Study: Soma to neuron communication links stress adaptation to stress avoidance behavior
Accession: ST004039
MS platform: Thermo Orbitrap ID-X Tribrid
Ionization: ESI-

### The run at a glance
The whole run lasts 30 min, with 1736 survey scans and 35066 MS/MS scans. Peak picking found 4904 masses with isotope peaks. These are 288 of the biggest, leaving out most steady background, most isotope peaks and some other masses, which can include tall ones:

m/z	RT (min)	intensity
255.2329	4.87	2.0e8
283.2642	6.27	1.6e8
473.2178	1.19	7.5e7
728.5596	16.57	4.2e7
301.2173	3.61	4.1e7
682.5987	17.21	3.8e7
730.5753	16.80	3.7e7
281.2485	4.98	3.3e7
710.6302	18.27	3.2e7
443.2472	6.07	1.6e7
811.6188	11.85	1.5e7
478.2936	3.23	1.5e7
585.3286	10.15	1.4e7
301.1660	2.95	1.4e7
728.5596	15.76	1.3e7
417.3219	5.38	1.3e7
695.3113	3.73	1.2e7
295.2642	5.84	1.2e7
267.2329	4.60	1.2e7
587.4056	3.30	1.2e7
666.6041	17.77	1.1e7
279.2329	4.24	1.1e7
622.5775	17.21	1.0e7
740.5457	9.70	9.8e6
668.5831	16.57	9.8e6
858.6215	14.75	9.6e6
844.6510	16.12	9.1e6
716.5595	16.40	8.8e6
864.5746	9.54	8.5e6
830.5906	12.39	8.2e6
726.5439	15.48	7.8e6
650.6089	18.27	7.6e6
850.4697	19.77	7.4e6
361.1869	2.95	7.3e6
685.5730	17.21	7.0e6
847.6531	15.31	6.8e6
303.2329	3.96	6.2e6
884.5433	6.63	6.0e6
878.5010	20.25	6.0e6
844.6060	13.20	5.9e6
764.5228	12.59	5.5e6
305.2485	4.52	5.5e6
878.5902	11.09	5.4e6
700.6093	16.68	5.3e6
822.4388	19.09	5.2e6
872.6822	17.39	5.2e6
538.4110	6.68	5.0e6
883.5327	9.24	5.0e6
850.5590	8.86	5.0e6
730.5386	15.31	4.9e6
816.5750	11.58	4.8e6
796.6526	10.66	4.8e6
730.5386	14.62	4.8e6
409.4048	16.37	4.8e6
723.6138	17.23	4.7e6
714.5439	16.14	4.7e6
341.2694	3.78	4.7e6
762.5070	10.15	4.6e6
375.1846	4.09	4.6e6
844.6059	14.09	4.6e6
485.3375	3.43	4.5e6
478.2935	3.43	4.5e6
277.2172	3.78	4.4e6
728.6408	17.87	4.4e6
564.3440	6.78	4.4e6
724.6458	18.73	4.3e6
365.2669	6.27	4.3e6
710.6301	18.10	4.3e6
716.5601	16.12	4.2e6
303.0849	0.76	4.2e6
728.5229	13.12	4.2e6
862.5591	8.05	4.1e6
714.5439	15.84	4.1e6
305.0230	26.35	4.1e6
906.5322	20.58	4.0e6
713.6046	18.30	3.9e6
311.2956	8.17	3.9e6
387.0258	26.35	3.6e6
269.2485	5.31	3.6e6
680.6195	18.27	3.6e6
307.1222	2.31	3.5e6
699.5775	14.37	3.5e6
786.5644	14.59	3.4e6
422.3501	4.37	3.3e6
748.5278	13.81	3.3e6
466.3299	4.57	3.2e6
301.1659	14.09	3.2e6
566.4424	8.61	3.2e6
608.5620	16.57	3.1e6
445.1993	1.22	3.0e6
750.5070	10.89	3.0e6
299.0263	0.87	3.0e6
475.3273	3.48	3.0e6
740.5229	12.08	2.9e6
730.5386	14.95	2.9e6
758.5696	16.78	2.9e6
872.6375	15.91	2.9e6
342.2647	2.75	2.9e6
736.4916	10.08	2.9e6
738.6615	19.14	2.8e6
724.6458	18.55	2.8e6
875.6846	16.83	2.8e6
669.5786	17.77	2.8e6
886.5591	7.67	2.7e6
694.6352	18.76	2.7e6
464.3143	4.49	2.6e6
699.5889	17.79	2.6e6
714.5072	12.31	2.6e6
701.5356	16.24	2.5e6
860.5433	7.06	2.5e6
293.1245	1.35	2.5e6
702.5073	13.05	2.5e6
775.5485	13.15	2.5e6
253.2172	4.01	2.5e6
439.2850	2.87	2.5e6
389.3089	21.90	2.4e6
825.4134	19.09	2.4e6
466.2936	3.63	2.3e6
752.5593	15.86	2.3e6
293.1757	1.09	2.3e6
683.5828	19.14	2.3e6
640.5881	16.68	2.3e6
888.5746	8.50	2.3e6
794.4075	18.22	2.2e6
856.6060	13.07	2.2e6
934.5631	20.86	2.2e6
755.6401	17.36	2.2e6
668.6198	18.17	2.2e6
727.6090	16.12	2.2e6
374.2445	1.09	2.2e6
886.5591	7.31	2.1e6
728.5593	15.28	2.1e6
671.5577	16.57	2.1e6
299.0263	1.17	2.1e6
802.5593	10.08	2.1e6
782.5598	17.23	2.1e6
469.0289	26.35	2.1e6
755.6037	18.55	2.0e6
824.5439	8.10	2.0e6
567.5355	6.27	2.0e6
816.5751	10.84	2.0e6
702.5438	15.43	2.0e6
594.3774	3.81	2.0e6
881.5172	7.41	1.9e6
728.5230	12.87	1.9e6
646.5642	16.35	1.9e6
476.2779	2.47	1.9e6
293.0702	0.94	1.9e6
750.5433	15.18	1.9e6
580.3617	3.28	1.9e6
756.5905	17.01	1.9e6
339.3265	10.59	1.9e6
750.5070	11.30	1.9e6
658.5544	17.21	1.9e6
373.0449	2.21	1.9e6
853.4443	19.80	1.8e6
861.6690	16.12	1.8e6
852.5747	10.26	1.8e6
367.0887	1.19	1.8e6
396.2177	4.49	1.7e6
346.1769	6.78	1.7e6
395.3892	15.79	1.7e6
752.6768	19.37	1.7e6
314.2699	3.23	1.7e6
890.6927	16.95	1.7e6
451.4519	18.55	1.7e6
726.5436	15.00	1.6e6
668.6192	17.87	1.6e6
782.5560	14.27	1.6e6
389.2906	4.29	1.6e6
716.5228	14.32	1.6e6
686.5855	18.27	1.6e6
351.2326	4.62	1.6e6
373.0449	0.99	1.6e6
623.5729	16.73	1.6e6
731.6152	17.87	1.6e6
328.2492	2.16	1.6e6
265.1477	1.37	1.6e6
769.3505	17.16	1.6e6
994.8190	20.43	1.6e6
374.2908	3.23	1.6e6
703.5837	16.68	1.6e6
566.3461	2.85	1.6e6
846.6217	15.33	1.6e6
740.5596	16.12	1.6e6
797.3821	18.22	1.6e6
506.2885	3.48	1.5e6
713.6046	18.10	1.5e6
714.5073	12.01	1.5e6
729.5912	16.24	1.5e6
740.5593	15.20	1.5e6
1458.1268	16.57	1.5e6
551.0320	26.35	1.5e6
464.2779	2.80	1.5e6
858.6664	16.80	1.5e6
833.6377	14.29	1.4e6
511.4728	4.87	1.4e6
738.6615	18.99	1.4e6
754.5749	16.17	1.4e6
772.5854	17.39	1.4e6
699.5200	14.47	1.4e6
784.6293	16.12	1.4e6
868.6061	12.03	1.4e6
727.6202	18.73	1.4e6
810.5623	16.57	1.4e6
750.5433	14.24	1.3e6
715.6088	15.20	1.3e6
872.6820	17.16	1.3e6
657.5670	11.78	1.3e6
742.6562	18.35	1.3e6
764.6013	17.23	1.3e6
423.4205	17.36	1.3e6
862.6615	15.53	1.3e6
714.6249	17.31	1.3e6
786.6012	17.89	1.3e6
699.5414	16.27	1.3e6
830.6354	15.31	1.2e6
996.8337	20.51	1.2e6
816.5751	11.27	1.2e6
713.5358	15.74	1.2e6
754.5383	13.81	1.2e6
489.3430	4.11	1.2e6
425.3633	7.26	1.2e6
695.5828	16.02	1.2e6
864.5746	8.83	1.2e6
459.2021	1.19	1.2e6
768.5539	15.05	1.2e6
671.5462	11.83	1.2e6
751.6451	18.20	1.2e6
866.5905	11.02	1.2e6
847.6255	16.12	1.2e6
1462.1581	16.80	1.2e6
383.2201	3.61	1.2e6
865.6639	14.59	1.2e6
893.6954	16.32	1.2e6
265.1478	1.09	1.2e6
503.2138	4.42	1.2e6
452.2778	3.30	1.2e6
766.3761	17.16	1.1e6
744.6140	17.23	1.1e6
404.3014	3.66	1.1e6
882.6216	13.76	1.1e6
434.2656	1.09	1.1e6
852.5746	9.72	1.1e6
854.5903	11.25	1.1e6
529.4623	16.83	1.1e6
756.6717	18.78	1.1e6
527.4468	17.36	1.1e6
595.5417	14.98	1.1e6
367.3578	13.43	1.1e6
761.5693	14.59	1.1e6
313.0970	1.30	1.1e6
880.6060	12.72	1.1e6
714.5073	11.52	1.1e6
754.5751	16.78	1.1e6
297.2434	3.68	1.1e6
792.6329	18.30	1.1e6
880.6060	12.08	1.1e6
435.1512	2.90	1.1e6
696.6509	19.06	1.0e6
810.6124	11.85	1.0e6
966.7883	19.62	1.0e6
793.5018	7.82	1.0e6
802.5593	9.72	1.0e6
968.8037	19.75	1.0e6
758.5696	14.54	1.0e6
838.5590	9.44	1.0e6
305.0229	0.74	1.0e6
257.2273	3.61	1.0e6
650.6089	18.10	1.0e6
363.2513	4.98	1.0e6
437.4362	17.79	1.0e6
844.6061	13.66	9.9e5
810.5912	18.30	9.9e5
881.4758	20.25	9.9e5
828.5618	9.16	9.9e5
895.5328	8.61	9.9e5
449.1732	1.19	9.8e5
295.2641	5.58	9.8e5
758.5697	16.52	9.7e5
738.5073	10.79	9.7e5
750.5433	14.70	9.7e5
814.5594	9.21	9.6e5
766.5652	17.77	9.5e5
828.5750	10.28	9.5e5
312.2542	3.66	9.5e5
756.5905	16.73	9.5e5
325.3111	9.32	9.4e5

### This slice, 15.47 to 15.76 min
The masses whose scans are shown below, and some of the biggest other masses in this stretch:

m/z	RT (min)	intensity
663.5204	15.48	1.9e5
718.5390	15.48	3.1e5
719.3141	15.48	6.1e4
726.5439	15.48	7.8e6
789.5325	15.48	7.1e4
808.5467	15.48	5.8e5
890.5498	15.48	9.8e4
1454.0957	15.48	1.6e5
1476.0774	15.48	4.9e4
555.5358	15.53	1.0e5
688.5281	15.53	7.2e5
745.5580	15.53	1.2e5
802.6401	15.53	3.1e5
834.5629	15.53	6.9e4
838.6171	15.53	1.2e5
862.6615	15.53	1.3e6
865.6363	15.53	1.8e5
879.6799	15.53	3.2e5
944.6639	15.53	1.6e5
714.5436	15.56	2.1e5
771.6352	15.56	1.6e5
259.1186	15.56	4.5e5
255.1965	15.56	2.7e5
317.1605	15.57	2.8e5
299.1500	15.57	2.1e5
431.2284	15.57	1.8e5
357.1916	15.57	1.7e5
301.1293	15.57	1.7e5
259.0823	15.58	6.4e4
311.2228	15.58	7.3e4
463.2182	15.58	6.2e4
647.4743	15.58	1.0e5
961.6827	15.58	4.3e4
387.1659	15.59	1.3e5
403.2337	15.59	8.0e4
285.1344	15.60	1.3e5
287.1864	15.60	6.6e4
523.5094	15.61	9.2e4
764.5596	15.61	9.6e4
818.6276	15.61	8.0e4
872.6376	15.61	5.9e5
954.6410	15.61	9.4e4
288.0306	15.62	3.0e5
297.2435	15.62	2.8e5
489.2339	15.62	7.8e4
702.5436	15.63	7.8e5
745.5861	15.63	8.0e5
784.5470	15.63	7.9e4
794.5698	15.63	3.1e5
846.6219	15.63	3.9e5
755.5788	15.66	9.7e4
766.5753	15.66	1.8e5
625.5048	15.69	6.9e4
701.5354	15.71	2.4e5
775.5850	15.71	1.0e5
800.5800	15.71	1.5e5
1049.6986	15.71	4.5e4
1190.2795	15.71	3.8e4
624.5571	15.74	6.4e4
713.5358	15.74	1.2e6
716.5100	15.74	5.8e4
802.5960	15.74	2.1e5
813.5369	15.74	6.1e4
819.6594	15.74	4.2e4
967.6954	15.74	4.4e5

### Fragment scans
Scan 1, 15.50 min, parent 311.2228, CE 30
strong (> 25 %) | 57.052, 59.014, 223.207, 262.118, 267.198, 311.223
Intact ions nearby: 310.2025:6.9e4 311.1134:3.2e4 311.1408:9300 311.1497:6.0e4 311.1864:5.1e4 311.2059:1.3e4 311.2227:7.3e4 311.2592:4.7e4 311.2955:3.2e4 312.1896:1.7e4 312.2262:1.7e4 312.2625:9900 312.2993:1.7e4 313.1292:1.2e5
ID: Composition C18H31O4-; not identified further. A better scan would help confirm this. The spectrum may be mixed.

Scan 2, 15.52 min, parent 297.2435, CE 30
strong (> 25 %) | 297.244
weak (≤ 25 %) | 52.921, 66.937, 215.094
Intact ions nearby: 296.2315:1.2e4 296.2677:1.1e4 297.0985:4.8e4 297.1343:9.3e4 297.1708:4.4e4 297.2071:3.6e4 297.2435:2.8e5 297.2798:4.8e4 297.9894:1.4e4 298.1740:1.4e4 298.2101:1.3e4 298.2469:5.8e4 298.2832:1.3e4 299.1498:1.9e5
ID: Composition C18H33O3-; not identified further. A better scan would help confirm this. The spectrum may be mixed.

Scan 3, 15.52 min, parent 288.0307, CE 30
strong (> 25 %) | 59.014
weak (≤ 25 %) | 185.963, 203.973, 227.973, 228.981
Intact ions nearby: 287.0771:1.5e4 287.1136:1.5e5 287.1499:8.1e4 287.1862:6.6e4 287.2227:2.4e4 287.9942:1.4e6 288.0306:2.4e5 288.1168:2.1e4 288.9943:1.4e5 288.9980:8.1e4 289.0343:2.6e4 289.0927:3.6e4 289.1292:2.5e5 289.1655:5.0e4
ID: Ranked ion formulas (unconfirmed): C11H12Cl2N3O2-, score 0.74. Top candidate: [M-H]- of C11H13Cl2N3O2. Under C11H12Cl2N3O2-: assigned product ions: 227.973 C8H4Cl2N3O-, 203.973 C6H4Cl2N3O-, 185.963 C6H2Cl2N3-, 59.014 C2H3O2-. The spectrum may be mixed.

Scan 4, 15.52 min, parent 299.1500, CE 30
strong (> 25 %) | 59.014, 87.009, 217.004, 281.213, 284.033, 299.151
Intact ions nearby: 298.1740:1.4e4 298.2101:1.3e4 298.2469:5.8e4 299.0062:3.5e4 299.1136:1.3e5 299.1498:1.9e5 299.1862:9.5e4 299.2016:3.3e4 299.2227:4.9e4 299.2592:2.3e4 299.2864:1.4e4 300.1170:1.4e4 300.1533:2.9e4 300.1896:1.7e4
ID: Best ion formula, uncertain: C15H23O6-. A better scan would help confirm this. (p = 0.83) The spectrum may be mixed.
Peaks: 299.151 C15H23O6- (precursor) | 87.009 C3H3O3- | 59.014 C2H3O2-

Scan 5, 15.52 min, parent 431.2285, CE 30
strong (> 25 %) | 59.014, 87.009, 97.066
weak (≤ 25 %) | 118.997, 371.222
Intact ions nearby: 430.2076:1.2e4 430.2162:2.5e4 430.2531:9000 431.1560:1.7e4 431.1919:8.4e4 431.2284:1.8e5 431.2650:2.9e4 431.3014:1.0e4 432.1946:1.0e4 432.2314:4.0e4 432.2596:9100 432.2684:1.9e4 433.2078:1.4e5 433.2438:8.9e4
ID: Composition C21H35O9-; not identified further. A better scan would help confirm this. (p = 0.98).
Peaks: 97.066 C6H9O- | 87.009 C3H3O3- | 59.014 C2H3O2-

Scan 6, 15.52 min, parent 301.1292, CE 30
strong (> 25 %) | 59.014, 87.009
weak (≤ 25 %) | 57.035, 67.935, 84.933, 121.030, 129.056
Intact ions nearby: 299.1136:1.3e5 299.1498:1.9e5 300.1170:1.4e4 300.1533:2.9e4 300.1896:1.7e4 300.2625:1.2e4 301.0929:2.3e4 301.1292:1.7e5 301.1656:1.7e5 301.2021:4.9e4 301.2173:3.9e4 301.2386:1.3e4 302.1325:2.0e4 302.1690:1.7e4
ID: Best ion formula, uncertain: C14H21O7-. (p = 0.62) The spectrum may be mixed.
Peaks: 129.056 C6H9O3- | 121.030 C7H5O2- | 87.009 C3H3O3- | 59.014 C2H3O2- | 57.035 C3H5O-

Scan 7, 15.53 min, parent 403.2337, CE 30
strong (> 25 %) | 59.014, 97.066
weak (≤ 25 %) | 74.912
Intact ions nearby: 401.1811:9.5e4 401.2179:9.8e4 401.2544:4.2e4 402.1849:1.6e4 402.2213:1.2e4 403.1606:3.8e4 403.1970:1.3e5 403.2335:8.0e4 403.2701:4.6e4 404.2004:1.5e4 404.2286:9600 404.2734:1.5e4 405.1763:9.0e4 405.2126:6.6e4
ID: Best ion formula, uncertain: C20H35O8-. (p = 0.60) The spectrum may be mixed.
Peaks: 97.066 C6H9O- | 59.014 C2H3O2-

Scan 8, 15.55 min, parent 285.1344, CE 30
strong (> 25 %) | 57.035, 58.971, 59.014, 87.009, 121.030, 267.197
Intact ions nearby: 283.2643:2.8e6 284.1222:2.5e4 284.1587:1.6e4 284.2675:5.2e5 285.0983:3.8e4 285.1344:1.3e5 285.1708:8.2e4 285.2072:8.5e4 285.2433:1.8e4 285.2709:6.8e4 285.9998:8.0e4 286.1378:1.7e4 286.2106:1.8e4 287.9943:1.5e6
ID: Best ion formula, uncertain: C14H21O6-. (p = 0.57) The spectrum may be mixed.
Peaks: 121.030 C7H5O2- | 87.009 C3H3O3- | 59.014 C2H3O2- | 57.035 C3H5O-

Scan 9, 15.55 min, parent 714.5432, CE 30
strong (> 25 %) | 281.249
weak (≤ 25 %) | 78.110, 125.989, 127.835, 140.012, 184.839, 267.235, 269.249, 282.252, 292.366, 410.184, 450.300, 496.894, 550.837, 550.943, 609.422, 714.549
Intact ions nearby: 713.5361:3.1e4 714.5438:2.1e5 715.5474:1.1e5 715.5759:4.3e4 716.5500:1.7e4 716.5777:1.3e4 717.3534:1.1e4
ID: Likely formula C40H78NO7P ([M-H]-, ion C40H77NO7P-). (p = 0.89). Class: Glycerophospholipids. A better scan would help confirm this.
Peaks: 714.549 C40H77NO7P- (precursor) | 450.300 C22H45NO6P- | 281.249 C18H33O2- | 269.249 C17H33O2- | 140.012 C2H7NO4P-

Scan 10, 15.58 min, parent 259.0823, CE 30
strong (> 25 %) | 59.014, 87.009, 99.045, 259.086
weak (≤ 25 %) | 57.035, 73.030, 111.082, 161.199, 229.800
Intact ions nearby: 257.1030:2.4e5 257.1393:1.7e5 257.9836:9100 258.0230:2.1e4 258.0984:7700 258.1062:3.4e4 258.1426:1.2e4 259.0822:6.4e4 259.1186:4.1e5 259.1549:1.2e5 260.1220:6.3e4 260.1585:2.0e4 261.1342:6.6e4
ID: Composition C11H15O7-; not identified further. (p = 0.99).
Peaks: 111.082 C7H11O- | 99.045 C5H7O2- | 87.009 C3H3O3- | 73.030 C3H5O2- | 59.014 C2H3O2- | 57.035 C3H5O-

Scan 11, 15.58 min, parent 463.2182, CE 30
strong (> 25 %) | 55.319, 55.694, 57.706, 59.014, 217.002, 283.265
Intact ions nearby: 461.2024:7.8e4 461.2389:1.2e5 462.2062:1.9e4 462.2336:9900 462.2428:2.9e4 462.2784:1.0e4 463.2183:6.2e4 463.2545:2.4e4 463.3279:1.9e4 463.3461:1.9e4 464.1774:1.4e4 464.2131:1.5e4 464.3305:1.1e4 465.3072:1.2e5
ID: Composition C21H35O11-; not identified further. This ion alone may not settle the call. (p = 0.95) The spectrum may be mixed.
Peaks: 59.014 C2H3O2-

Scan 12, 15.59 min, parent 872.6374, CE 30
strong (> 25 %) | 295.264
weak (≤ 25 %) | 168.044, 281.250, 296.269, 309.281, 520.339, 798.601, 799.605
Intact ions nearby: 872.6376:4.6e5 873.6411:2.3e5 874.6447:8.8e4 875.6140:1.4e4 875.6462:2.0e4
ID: PC 19:1_19:1, C46H88NO8P, [M+CH3COO]-; phosphatidylcholine by its class-specific fragments. Double-bond positions are not determined.
Peaks: 798.601 C45H85NO8P- (loss of C3H6O2) | 295.264 C19H35O2-

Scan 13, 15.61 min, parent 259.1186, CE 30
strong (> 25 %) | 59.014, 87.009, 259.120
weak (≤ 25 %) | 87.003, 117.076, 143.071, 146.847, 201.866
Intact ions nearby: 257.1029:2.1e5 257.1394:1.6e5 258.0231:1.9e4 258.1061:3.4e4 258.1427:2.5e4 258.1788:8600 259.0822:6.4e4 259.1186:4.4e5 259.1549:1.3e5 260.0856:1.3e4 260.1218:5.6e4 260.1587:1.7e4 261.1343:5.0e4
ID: Composition C12H19O6-; not identified further. (p = 0.99).
Peaks: 259.120 C12H19O6- (precursor) | 143.071 C7H11O3- | 87.009 C3H3O3- | 59.014 C2H3O2-

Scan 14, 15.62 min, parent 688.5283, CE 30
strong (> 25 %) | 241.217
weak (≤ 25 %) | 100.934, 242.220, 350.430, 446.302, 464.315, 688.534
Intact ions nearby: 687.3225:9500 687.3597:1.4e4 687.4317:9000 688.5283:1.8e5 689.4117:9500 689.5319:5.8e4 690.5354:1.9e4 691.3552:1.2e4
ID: Likely formula C38H76NO7P ([M-H]-, ion C38H75NO7P-). (p = 0.99). Class: Glycerophospholipids.
Peaks: 688.534 C38H75NO7P- (precursor) | 464.315 C23H47NO6P- | 241.217 C15H29O2-

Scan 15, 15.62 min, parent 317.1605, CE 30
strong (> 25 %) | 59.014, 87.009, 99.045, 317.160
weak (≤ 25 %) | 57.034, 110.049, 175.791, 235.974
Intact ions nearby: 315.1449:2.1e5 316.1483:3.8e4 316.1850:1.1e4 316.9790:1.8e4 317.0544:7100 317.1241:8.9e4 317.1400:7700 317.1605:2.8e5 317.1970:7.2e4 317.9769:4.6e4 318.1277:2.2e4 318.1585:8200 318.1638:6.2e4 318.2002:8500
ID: Composition C15H25O7-; not identified further. (p = 0.92).
Peaks: 317.160 C15H25O7- (precursor) | 99.045 C5H7O2- | 87.009 C3H3O3- | 59.014 C2H3O2- | 57.034 C3H5O-

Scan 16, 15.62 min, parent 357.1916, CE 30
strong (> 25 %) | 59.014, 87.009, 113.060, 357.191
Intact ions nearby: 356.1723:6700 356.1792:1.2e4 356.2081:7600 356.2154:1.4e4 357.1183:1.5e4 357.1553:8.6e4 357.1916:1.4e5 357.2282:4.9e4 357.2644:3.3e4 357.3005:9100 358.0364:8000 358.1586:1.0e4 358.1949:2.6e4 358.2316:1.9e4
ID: Composition C18H29O7-; not identified further. (p = 0.99).
Peaks: 357.191 C18H29O7- (precursor) | 113.060 C6H9O2- | 87.009 C3H3O3- | 59.014 C2H3O2-

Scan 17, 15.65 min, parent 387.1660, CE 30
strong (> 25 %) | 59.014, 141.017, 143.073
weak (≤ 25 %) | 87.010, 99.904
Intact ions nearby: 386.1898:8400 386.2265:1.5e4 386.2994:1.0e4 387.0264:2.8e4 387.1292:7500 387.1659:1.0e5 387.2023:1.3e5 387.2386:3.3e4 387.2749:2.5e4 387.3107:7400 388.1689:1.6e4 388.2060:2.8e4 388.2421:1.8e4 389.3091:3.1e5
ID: Best ion formula, uncertain: C18H27O9-. A better scan would help confirm this. (p = 0.87) The spectrum may be mixed.
Peaks: 87.010 C3H3O3- | 59.014 C2H3O2-

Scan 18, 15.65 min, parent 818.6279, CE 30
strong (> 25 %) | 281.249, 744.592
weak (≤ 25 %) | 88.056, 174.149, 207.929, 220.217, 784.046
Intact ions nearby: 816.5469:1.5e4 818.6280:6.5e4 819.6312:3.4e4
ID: Tentatively the lipid PC O-36:1 (C44H88NO7P, [M+HCOO]-). (p = 0.57).
Peaks: 744.592 C42H83NO7P- (loss of C3H6O2) | 281.249 C18H33O2-

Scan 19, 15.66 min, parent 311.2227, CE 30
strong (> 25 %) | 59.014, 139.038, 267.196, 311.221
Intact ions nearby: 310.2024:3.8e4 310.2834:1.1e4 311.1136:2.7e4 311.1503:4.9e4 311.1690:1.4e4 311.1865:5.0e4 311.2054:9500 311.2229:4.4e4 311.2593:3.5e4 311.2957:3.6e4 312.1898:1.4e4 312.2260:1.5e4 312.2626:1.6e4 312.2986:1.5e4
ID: Best ion formula, uncertain: C18H31O4-. (p = 0.75) The spectrum may be mixed.
Peaks: 311.221 C18H31O4- (precursor) | 267.196 C16H27O3- (loss of C2H4O) | 59.014 C2H3O2-

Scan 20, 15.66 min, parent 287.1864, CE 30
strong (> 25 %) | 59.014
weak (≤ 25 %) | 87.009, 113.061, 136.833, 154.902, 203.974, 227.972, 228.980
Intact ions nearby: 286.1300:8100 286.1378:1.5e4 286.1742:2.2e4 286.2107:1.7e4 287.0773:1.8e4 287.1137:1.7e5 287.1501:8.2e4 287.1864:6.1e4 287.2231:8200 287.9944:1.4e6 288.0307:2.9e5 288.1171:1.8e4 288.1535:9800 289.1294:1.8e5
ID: Best ion formula, uncertain: C15H27O5-. This ion alone may not settle the call. (p = 0.67) The spectrum may be mixed.
Peaks: 59.014 C2H3O2-

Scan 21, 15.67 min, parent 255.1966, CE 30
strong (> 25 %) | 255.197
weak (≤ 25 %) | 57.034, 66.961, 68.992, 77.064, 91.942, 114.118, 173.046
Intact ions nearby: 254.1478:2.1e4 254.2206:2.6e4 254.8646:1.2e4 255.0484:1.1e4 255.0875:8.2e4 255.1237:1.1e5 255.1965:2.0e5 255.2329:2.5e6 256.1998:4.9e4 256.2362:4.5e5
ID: Best ion formula, uncertain: C15H27O3-. A better scan would help confirm this. The spectrum may be mixed.

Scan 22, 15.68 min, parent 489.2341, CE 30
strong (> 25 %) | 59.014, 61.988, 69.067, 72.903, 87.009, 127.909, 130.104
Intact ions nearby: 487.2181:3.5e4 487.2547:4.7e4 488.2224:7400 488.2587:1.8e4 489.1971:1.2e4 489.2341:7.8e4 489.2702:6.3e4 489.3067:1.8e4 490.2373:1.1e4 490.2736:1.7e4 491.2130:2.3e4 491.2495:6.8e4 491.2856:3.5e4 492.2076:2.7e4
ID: Best ion formula, uncertain: C23H37O11-. A better scan would help confirm this. The spectrum may be mixed.

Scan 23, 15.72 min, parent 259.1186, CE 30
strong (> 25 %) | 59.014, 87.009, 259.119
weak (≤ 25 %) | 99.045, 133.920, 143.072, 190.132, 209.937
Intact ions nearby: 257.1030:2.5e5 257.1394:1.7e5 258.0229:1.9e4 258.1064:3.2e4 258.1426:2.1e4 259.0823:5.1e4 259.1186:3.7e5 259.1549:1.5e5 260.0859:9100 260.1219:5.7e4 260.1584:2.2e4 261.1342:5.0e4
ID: Composition C12H19O6-; not identified further. (p = 1.00).
Peaks: 259.119 C12H19O6- (precursor) | 143.072 C7H11O3- | 99.045 C5H7O2- | 87.009 C3H3O3- | 59.014 C2H3O2-

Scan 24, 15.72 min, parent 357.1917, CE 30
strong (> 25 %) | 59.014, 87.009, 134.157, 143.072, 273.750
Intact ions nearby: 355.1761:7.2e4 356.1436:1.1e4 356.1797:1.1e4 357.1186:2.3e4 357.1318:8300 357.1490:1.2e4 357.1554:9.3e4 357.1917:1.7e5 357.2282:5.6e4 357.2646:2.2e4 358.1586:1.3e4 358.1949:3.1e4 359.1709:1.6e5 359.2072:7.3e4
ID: Composition C18H29O7-; not identified further. (p = 0.92).
Peaks: 143.072 C7H11O3- | 87.009 C3H3O3- | 59.014 C2H3O2-

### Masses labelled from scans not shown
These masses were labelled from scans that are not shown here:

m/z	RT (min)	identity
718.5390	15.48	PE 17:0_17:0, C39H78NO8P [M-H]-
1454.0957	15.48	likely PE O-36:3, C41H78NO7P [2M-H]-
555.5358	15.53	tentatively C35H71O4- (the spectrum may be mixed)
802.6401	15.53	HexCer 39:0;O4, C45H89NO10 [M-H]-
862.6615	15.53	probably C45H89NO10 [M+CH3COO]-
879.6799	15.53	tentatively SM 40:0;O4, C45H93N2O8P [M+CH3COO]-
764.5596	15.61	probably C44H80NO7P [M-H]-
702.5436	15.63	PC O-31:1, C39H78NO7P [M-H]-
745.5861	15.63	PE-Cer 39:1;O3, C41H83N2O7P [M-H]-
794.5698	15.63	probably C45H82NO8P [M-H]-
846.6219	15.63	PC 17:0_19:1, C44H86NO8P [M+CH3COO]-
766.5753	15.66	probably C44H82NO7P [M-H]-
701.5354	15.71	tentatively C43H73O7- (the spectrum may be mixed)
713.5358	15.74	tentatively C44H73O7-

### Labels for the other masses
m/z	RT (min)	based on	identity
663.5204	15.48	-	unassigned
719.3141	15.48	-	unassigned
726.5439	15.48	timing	probably [M-H]- of the molecule that gives 1454.0957 (likely PE O-36:3)
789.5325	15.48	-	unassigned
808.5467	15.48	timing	probably [M-H+CH3COONa]- of the molecule that gives 1454.0957 (likely PE O-36:3)
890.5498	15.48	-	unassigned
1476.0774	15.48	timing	probably [2M+Na-2H]- of the molecule that gives 1454.0957 (likely PE O-36:3)
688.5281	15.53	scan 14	probably C38H76NO7P [M-H]-
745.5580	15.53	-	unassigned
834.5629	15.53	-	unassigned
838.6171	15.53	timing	probably [M+Cl]- of the molecule that gives 802.6401 (HexCer 39:0;O4)
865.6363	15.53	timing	probably [M+NO3]- of the molecule that gives 802.6401 (HexCer 39:0;O4)
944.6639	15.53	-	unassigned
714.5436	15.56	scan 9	probably C40H78NO7P [M-H]-
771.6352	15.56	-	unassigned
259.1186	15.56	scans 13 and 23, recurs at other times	C12H19O6- (perhaps background, or a peak's tail)
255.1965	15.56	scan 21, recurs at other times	tentatively C15H27O3- (the spectrum may be mixed) (perhaps background, or a peak's tail)
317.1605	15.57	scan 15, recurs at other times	C15H25O7- (perhaps background, or a peak's tail)
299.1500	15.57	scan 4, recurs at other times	tentatively C15H23O6- (the spectrum may be mixed) (perhaps background, or a peak's tail)
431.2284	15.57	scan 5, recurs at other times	probably C21H35O9- (perhaps background, or a peak's tail)
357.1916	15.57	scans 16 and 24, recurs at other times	C18H29O7- (perhaps background, or a peak's tail)
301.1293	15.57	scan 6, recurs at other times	tentatively C14H21O7- (the spectrum may be mixed) (perhaps background, or a peak's tail)
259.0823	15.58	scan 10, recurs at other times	C11H15O7- (perhaps background, or a peak's tail)
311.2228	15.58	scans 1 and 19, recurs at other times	probably C18H31O4- (the spectrum may be mixed) (perhaps background, or a peak's tail)
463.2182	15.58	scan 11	probably C21H35O11- (the spectrum may be mixed)
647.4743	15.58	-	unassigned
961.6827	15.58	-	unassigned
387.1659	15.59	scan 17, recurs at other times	tentatively C18H27O9- (the spectrum may be mixed) (perhaps background, or a peak's tail)
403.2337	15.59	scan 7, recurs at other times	tentatively C20H35O8- (the spectrum may be mixed) (perhaps background, or a peak's tail)
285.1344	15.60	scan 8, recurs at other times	tentatively C14H21O6- (the spectrum may be mixed) (perhaps background, or a peak's tail)
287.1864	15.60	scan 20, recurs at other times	tentatively C15H27O5- (the spectrum may be mixed) (perhaps background, or a peak's tail)
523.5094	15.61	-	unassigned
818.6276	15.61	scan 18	tentatively PC O-36:1, C44H88NO7P [M+HCOO]-
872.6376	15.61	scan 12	PC 19:1_19:1, C46H88NO8P [M+CH3COO]-
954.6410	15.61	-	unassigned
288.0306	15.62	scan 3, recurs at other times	unassigned (perhaps background, or a peak's tail)
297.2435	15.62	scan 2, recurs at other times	probably C18H33O3- (the spectrum may be mixed) (perhaps background, or a peak's tail)
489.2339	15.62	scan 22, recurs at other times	tentatively C23H37O11- (the spectrum may be mixed) (perhaps background, or a peak's tail)
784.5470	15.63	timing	probably [M-H+CH3COONa]- of the molecule that gives 702.5436 (PC O-31:1)
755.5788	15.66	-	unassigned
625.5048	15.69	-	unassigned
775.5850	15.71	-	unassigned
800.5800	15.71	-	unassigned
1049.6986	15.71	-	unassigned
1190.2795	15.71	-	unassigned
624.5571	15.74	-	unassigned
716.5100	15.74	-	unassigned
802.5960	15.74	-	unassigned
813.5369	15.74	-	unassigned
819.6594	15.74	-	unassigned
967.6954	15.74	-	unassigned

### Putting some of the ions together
- At 15.48 min, 4 masses probably come from one molecule, likely PE O-36:3 (C41H78NO7P): 1454.0957 [2M-H]-, 726.5439 [M-H]-, 808.5467 [M-H+CH3COONa]- and 1476.0774 [2M+Na-2H]-.
- At 15.53 min, 3 masses probably come from one molecule, HexCer 39:0;O4 (C45H89NO10): 802.6401 [M-H]-, 838.6171 [M+Cl]- and 865.6363 [M+NO3]-.
- At 15.63 min, 2 masses probably come from one molecule, PC O-31:1 (C39H78NO7P): 702.5436 [M-H]- and 784.5470 [M-H+CH3COONa]-.